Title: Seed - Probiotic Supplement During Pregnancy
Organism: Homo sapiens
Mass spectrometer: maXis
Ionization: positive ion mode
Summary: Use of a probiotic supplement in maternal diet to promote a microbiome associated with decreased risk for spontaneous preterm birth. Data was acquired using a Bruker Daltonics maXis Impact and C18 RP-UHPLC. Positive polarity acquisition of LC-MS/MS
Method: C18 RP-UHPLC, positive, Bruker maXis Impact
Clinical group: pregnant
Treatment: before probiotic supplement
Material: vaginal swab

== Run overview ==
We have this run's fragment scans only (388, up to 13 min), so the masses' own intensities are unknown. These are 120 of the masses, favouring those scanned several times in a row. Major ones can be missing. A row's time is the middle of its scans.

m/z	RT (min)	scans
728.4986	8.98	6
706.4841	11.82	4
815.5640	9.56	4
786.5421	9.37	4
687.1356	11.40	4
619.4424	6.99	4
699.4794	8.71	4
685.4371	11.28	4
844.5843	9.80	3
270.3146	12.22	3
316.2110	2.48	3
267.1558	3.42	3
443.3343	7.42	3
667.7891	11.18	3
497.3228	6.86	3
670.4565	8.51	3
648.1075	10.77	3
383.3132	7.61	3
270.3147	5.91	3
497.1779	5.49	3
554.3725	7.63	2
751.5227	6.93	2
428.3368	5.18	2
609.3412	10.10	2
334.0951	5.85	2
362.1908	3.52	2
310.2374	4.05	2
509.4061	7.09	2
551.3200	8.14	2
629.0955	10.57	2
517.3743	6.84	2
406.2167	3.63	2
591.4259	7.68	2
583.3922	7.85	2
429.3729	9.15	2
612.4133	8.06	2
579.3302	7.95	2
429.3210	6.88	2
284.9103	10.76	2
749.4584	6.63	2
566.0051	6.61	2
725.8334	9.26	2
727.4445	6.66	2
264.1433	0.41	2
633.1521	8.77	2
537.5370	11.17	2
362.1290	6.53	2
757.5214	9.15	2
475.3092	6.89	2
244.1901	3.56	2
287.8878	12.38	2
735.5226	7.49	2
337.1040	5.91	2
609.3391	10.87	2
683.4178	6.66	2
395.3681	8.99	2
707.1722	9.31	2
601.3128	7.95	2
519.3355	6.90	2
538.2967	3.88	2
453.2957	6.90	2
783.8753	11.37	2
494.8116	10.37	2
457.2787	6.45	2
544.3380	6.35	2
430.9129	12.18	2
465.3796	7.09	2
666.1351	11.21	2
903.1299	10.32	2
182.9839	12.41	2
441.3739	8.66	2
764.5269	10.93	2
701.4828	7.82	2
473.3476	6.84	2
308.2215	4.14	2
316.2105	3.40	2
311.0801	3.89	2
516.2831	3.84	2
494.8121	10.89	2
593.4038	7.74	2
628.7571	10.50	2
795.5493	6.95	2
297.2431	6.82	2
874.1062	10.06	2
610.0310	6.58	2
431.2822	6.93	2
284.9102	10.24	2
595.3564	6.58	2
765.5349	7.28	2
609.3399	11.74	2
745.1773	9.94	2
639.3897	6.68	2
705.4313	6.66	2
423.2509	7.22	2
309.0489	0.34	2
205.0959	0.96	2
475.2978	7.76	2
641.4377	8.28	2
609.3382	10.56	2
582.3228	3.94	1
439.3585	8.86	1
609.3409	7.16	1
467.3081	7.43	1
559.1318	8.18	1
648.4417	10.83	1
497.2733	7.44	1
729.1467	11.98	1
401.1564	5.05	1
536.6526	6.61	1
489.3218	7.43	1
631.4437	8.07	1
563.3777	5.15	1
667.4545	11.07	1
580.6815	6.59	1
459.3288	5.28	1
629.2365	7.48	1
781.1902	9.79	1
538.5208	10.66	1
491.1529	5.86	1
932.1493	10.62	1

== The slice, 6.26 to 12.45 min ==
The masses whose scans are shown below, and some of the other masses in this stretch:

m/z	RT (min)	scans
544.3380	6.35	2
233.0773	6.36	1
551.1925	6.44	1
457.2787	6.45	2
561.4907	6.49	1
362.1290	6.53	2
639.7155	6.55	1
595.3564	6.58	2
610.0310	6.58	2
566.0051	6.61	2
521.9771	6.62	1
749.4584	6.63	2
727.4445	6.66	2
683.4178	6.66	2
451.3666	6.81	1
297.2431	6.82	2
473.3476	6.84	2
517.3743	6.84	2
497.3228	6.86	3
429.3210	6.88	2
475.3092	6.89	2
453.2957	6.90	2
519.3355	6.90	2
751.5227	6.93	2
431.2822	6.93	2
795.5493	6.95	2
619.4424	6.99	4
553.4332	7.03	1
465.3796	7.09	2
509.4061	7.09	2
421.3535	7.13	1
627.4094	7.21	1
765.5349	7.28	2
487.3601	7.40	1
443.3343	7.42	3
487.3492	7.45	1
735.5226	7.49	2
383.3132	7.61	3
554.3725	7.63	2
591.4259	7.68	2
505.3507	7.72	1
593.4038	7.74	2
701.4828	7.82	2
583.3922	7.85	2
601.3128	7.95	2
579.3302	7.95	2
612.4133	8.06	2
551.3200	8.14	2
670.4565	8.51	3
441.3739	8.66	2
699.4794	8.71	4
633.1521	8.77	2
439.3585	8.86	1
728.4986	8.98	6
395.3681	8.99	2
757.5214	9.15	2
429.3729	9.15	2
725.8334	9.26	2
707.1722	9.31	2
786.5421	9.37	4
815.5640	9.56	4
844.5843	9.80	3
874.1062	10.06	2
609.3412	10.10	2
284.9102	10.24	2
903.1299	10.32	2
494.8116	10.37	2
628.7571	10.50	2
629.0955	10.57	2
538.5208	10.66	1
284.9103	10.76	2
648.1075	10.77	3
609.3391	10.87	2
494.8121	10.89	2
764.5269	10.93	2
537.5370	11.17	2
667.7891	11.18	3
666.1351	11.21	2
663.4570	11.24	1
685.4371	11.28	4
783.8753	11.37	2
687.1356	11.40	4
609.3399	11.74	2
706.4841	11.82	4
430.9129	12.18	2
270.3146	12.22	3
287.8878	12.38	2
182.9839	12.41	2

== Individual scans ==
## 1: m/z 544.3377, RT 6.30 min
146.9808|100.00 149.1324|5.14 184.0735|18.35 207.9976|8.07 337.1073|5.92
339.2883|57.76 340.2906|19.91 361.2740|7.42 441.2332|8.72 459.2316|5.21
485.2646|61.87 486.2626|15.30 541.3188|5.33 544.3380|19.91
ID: Peaks explained: 485.2646 C23H43NaO7P+, 339.2883 C21H39O3+, 146.9808 C2H5NaO4P+. Ion C26H52NNaO7P+, likely [M+Na]+ of C26H52NO7P; structure open. Confidence 0.96. Likely class: Glycerophospholipids.

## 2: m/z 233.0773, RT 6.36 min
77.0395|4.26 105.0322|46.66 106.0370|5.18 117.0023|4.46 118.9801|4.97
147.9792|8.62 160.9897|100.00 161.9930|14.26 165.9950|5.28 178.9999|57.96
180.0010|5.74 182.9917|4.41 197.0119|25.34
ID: Composition C11H14NaO4+; not identified further. Much of the strong signal is not assigned to this ion.

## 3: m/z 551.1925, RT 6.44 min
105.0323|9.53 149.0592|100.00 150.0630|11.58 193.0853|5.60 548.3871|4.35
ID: Assigned product ions: 193.0853 C11H13O3+, 149.0592 C9H9O2+, 105.0323 C7H5O+. Ion C30H31O10+, likely [M+H]+ of C30H30O10; structure open. Confidence 0.97.
Candidates for C30H30O10 [M+H]+, with the chance of each: O=C(OCCOCCOC(=O)c1ccccc1C(=O)OCCOCCOC(=O)c1ccccc1)c1ccccc1 (in silico) 22%; not listed 78%

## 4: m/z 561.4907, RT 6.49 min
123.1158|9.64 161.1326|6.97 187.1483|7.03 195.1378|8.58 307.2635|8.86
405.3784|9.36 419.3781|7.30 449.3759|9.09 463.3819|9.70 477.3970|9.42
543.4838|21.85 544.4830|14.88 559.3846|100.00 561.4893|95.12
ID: Best ion formula, uncertain: C36H65O4+. A better scan would help confirm this.

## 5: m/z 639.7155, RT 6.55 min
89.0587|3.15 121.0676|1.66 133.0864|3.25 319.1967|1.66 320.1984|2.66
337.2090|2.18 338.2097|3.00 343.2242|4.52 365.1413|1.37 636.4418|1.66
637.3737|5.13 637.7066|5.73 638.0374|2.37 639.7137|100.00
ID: By mass alone: 89.0587 C4H9O2+. Commonly read as 89.0587 (polyethylene glycol unit), though other structures fit.

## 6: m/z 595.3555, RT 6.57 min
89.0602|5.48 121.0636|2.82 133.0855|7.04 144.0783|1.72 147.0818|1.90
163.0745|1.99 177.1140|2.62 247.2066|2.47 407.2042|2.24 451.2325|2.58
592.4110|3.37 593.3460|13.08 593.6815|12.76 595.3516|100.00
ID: By mass alone: 89.0602 C4H9O2+. Commonly read as 89.0602 (polyethylene glycol unit), though other structures fit.

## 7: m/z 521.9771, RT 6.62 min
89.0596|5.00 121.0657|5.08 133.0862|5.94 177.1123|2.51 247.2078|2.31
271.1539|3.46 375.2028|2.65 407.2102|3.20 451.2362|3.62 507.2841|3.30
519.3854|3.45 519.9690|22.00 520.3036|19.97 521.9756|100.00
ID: By mass alone: 89.0596 C4H9O2+. Commonly read as 89.0596 (polyethylene glycol unit), though other structures fit.

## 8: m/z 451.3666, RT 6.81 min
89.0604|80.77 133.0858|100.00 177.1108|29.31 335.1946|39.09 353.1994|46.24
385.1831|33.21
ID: Best ion formula, uncertain: C24H51O7+. A better scan would help confirm this. Confidence 0.72.

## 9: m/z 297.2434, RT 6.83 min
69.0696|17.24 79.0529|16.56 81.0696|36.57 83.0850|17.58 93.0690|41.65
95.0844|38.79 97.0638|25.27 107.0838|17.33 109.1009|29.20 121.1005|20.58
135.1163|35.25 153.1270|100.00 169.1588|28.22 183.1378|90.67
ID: Fragment formulas: 183.1378 C11H19O2+, 153.1270 C10H17O+, 95.0844 C7H11+, 93.0690 C7H9+. Composition C18H33O3+; not identified further. Confidence 1.00.

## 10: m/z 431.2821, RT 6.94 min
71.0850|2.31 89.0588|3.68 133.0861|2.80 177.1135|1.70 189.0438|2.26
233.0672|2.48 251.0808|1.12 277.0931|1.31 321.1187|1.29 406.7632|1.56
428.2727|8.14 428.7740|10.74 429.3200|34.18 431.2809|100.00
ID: By mass alone: 89.0588 C4H9O2+, 71.0850 C5H11+.

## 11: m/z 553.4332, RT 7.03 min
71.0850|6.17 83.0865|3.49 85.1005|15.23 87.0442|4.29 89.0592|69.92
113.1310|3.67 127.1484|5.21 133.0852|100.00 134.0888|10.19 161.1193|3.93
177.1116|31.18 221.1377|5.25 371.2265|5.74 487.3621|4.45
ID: Assigned product ions: 177.1116 C8H17O4+, 133.0852 C6H13O3+, 89.0592 C4H9O2+, 85.1005 C6H13+. Ion C29H61O9+, likely [M+H]+ of C29H60O9; structure open. Confidence 0.93.
Candidates for C29H60O9 [M+H]+, with the chance of each: CCCCCCCCCCCCCOCCOCCOCCOCCOCCOCCOCCOCCO 36%; CC(C)CCCCCCCCCCOCCOCCOCCOCCOCCOCCOCCOCCO 5%; not listed 59%

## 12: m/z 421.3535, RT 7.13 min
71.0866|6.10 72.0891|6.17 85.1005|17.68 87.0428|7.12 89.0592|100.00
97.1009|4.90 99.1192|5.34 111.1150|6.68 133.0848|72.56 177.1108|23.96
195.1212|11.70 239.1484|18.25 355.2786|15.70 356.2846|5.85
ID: Fragment formulas: 355.2786 C21H39O4+, 239.1484 C10H23O6+, 85.1005 C6H13+. Ion C23H49O6+, likely [M+H]+ of C23H48O6; structure open. Confidence 0.97.
Candidates for C23H48O6 [M+H]+, with the chance of each: 2-[2-[2-[2-(2-tridecoxyethoxy)ethoxy]ethoxy]ethoxy]ethanol, CCCCCCCCCCCCCOCCOCCOCCOCCOCCO 47%; CC(C)CC(C)CC(C)CC(C)COCCOCCOCCOCCOCCO 4%; not listed 49%

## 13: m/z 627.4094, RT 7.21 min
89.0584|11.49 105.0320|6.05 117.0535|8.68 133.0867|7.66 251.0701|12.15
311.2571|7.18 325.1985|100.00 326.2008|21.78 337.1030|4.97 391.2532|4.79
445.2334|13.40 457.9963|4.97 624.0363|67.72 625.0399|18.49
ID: Best ion formula, uncertain: C32H60NaO10+. A better scan would help confirm this. Confidence 0.79.

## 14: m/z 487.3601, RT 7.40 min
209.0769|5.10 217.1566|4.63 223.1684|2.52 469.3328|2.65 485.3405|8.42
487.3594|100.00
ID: Ion C25H52NaO7+, likely [M+Na]+ of C25H52O7; structure open. This ion alone may not settle the call. Confidence 0.87.

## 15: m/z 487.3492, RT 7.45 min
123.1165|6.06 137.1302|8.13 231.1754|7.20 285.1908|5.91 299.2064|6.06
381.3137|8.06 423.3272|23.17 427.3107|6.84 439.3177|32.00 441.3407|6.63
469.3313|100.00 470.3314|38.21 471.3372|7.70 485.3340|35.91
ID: Losses from the precursor: H2O to 469.3313, CH2O2 + H2O to 423.3272. By mass alone: 123.1165 C9H15+.

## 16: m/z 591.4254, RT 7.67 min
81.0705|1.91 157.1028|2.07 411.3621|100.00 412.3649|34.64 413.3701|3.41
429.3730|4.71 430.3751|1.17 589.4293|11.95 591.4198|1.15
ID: Fragment formulas: 429.3730 C29H49O2+, 411.3621 C29H47O+. Ion C35H59O7+, likely [M+H]+ of C35H58O7; structure open. Confidence 0.95.
Candidates for C35H58O7 [M+H]+, with the chance of each: CCC(CCC(C)C1CCC2C3C(=O)C=C4CC(OC5OC(CO)C(O)C(O)C5O)CCC4(C)C3CCC12C)C(C)C 47%; not listed 53%

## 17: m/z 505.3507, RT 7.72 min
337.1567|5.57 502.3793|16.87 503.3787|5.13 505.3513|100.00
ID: Best ion formula, uncertain: C30H49O6+. This ion alone may not settle the call.

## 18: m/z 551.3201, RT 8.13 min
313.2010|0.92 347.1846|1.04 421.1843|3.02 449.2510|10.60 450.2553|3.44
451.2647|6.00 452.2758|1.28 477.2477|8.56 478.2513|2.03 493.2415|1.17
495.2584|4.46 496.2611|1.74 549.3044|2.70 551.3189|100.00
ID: Candidate ion formulas, none certain: C30H47O9+ 0.14.

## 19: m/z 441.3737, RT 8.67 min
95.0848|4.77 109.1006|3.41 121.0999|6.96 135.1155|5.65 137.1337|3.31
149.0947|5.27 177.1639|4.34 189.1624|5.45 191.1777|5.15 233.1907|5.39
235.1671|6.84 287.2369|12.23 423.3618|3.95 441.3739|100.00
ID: Assigned product ions: 287.2369 C20H31O+, 235.1671 C15H23O2+, 233.1907 C16H25O+, 189.1624 C14H21+, 135.1155 C10H15+, 121.0999 C9H13+. Level 3: C30H48O2 | [M+H]+ | 11-oxo-alpha-amyrin or isomer | CC1CCC2(C)CCC3(C)C(=CC(=O)C4C5(C)CCC(O)C(C)(C)C5CCC43C)C2C1C

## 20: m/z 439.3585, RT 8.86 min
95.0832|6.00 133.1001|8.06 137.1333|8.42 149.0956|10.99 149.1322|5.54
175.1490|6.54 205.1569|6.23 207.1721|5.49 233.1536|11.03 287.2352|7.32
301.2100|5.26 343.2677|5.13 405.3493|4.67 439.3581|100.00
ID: Assigned product ions: 233.1536 C15H21O2+, 149.0956 C10H13O+. Composition C30H47O2+; not identified further. Confidence 0.91.

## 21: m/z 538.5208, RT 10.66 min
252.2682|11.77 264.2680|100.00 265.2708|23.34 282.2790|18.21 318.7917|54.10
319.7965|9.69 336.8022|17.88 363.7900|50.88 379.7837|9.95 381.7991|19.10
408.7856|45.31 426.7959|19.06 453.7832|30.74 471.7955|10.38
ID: Fragment formulas: 282.2790 C18H36NO+, 264.2680 C18H34N+, 252.2682 C17H34N+. The fragments point to ceramide: Cer 18:1;O2/16:0, C34H67NO3, [M+H]+.

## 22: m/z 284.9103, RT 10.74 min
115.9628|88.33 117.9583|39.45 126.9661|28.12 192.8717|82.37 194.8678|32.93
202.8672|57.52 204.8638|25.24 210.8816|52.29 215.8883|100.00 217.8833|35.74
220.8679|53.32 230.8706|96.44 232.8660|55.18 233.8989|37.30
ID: Likely inorganic or metal-containing ion. Confidence 0.80.

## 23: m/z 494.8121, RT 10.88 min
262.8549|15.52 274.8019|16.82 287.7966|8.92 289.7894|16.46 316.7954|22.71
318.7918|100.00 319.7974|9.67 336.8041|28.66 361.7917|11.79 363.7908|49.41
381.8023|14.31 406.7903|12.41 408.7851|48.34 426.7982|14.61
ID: Likely inorganic or metal-containing ion. Confidence 0.80.

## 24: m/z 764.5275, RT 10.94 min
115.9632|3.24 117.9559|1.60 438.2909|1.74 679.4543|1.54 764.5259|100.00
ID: Best ion formula, uncertain: C43H75NO8P+.

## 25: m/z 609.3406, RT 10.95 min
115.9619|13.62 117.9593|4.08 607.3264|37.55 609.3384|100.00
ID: Likely siloxane background ion. A better scan would help confirm this. Confidence 0.91.

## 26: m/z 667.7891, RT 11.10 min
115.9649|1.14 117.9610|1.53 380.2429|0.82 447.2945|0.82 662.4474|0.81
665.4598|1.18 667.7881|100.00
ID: Likely inorganic or metal-containing ion. A better scan would help confirm this. Confidence 0.68.

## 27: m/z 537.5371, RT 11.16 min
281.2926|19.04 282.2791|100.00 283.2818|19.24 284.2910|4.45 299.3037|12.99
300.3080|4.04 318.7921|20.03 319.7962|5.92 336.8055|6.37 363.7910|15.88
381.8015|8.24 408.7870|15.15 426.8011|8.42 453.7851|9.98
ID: Assigned product ions: 299.3037 C18H39N2O+, 282.2791 C18H36NO+, 281.2926 C18H37N2+. [M+H]+ of C34H68N2O2; a weak lead is N-[2-(hexadecanoylamino)ethyl]hexadecanamide, CCCCCCCCCCCCCCCC(=O)NCCNC(=O)CCCCCCCCCCCCCCC or something close to it. Confidence 0.65.

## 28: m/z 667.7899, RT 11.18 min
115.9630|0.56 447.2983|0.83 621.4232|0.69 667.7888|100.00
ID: Likely inorganic or metal-containing ion. A better scan would help confirm this. Confidence 0.70.

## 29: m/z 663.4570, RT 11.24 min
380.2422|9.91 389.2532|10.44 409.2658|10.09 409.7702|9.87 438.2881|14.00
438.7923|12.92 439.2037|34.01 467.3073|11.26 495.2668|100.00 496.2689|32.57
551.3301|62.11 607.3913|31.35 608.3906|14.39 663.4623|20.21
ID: Fragments: 551.3301 C34H48O4P+, 495.2668 C30H40O4P+, 439.2037 C26H32O4P+. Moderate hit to Tris(2,4-di-tert-butylphenyl)phosphate, c1cc(C(C)(C)C)cc(C(C)(C)C)c1OP(=O)(Oc1ccc(C(C)(C)C)cc1C(C)(C)C)Oc1ccc(C(C)(C)C)cc1C(C)(C)C; C42H63O4P as [M+H]+. The formula is firmer than the structure.

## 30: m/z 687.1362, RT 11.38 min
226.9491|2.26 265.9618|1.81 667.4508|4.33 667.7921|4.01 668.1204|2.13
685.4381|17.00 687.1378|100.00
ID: Likely inorganic or metal-containing ion. A better scan would help confirm this. Confidence 0.69.

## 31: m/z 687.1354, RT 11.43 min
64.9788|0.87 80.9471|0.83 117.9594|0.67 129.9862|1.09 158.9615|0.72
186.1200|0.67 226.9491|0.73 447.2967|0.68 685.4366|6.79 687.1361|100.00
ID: Likely inorganic or metal-containing ion. A better scan would help confirm this. Confidence 0.76.

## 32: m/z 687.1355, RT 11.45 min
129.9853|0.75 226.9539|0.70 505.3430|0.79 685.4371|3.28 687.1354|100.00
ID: Likely inorganic or metal-containing ion. A better scan would help confirm this. Confidence 0.72.

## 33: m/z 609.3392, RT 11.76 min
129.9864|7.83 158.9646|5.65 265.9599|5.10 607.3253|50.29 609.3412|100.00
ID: Best ion formula, uncertain: C34H50NaO8+. A better scan would help confirm this.

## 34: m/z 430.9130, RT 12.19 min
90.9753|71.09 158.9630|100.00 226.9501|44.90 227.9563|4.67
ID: Likely salt cluster ion. Confidence 0.80.

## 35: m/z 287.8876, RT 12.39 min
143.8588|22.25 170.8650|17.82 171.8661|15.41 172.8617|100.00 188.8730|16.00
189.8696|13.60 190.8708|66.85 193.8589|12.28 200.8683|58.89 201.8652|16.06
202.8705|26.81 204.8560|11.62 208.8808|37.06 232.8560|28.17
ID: Likely inorganic or metal-containing ion. Confidence 0.80.

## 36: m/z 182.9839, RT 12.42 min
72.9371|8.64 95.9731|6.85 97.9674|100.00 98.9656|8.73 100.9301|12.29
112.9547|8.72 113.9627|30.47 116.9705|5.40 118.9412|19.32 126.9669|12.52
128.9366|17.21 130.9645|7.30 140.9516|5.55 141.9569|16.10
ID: Likely inorganic or metal-containing ion. Confidence 0.80.

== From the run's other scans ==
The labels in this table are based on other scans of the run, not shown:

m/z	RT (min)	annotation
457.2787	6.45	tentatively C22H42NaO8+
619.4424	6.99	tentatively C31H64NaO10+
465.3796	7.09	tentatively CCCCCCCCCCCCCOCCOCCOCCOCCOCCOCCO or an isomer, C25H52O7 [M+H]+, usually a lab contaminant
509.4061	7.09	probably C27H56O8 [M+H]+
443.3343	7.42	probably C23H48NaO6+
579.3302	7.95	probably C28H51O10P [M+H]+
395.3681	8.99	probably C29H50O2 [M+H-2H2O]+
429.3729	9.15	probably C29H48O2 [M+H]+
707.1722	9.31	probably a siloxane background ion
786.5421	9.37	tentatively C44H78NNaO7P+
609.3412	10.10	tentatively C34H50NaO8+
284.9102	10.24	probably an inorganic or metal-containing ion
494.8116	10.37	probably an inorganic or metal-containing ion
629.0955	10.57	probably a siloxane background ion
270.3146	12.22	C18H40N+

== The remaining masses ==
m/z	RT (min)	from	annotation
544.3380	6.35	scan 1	probably C26H52NO7P [M+Na]+
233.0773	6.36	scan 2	probably C11H14NaO4+ (the spectrum may be mixed)
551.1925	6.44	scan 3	probably C30H30O10 [M+H]+
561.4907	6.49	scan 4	tentatively C36H65O4+
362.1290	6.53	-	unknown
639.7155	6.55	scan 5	unknown
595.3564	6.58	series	likely an ethoxylated polymer, one of a series 44.026 Da apart in neutral mass
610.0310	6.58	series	likely an ethoxylated polymer, one of a series 44.026 Da apart in neutral mass
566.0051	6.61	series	likely an ethoxylated polymer, one of a series 44.026 Da apart in neutral mass
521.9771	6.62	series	likely an ethoxylated polymer, one of a series 44.026 Da apart in neutral mass
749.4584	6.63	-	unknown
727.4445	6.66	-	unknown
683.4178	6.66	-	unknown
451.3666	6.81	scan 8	tentatively C24H51O7+
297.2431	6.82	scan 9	C18H33O3+
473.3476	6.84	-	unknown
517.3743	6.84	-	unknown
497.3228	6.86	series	likely an ethoxylated polymer, one of a series 44.026 Da apart in neutral mass
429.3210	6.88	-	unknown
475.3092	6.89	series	likely an ethoxylated polymer, one of a series 44.026 Da apart in neutral mass
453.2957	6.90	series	likely an ethoxylated polymer, one of a series 44.026 Da apart in neutral mass
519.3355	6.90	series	likely an ethoxylated polymer, one of a series 44.026 Da apart in neutral mass
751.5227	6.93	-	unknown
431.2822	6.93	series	likely an ethoxylated polymer, one of a series 44.026 Da apart in neutral mass
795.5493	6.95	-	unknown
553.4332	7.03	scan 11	probably C29H60O9 [M+H]+
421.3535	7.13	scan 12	probably C23H48O6 [M+H]+
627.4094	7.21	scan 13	tentatively C32H60NaO10+
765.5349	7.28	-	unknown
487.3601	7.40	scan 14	probably C25H52O7 [M+Na]+
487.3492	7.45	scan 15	unknown
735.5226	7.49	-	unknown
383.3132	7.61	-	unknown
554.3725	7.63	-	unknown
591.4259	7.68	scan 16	probably C35H58O7 [M+H]+
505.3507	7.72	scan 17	tentatively C30H49O6+, in a PEG-type series, so probably a contaminant
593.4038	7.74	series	likely an ethoxylated polymer, one of a series 44.026 Da apart in neutral mass
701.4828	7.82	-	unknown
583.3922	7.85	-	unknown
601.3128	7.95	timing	probably [M+Na]+ of the molecule that gives 579.3302 (C28H51O10P)
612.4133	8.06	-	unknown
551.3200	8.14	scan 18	unknown
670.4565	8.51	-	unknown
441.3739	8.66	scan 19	tentatively 11-oxo-alpha-amyrin or an isomer, C30H48O2 [M+H]+
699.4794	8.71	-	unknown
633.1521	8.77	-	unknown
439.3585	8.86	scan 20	C30H47O2+
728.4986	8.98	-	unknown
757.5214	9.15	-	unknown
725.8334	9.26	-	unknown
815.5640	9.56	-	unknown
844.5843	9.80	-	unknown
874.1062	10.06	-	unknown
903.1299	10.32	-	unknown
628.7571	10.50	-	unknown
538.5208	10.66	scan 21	Cer 18:1;O2/16:0, C34H67NO3 [M+H]+
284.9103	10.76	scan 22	probably an inorganic or metal-containing ion
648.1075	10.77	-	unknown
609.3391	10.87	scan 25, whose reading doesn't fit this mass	unknown
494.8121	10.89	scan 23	probably an inorganic or metal-containing ion
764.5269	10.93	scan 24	tentatively C43H75NO8P+
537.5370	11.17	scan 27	tentatively N-[2-(hexadecanoylamino)ethyl]hexadecanamide or an isomer, C34H68N2O2 [M+H]+, usually a lab contaminant
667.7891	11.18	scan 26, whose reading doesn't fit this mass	unknown
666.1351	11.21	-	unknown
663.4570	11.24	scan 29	tentatively Tris(2,4-di-tert-butylphenyl)phosphate or an isomer, C42H63O4P [M+H]+, usually a lab contaminant
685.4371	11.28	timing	probably [M+Na]+ of the molecule that gives 663.4570 (tentatively Tris(2,4-di-tert-butylphenyl)phosphate or an isomer), usually a lab contaminant
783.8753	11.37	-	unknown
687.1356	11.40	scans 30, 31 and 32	probably an inorganic or metal-containing ion
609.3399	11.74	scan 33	tentatively C34H50NaO8+
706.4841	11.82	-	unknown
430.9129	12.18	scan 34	probably a salt cluster ion
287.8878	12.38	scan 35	probably an inorganic or metal-containing ion
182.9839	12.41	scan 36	probably an inorganic or metal-containing ion

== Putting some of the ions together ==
- At 7.95 min, 2 masses probably come from one molecule, C28H51O10P: 579.3302 [M+H]+ and 601.3128 [M+Na]+.
- At 11.24 min, 2 masses probably come from one molecule, tentatively Tris(2,4-di-tert-butylphenyl)phosphate or an isomer (C42H63O4P), usually a lab contaminant: 663.4570 [M+H]+ and 685.4371 [M+Na]+.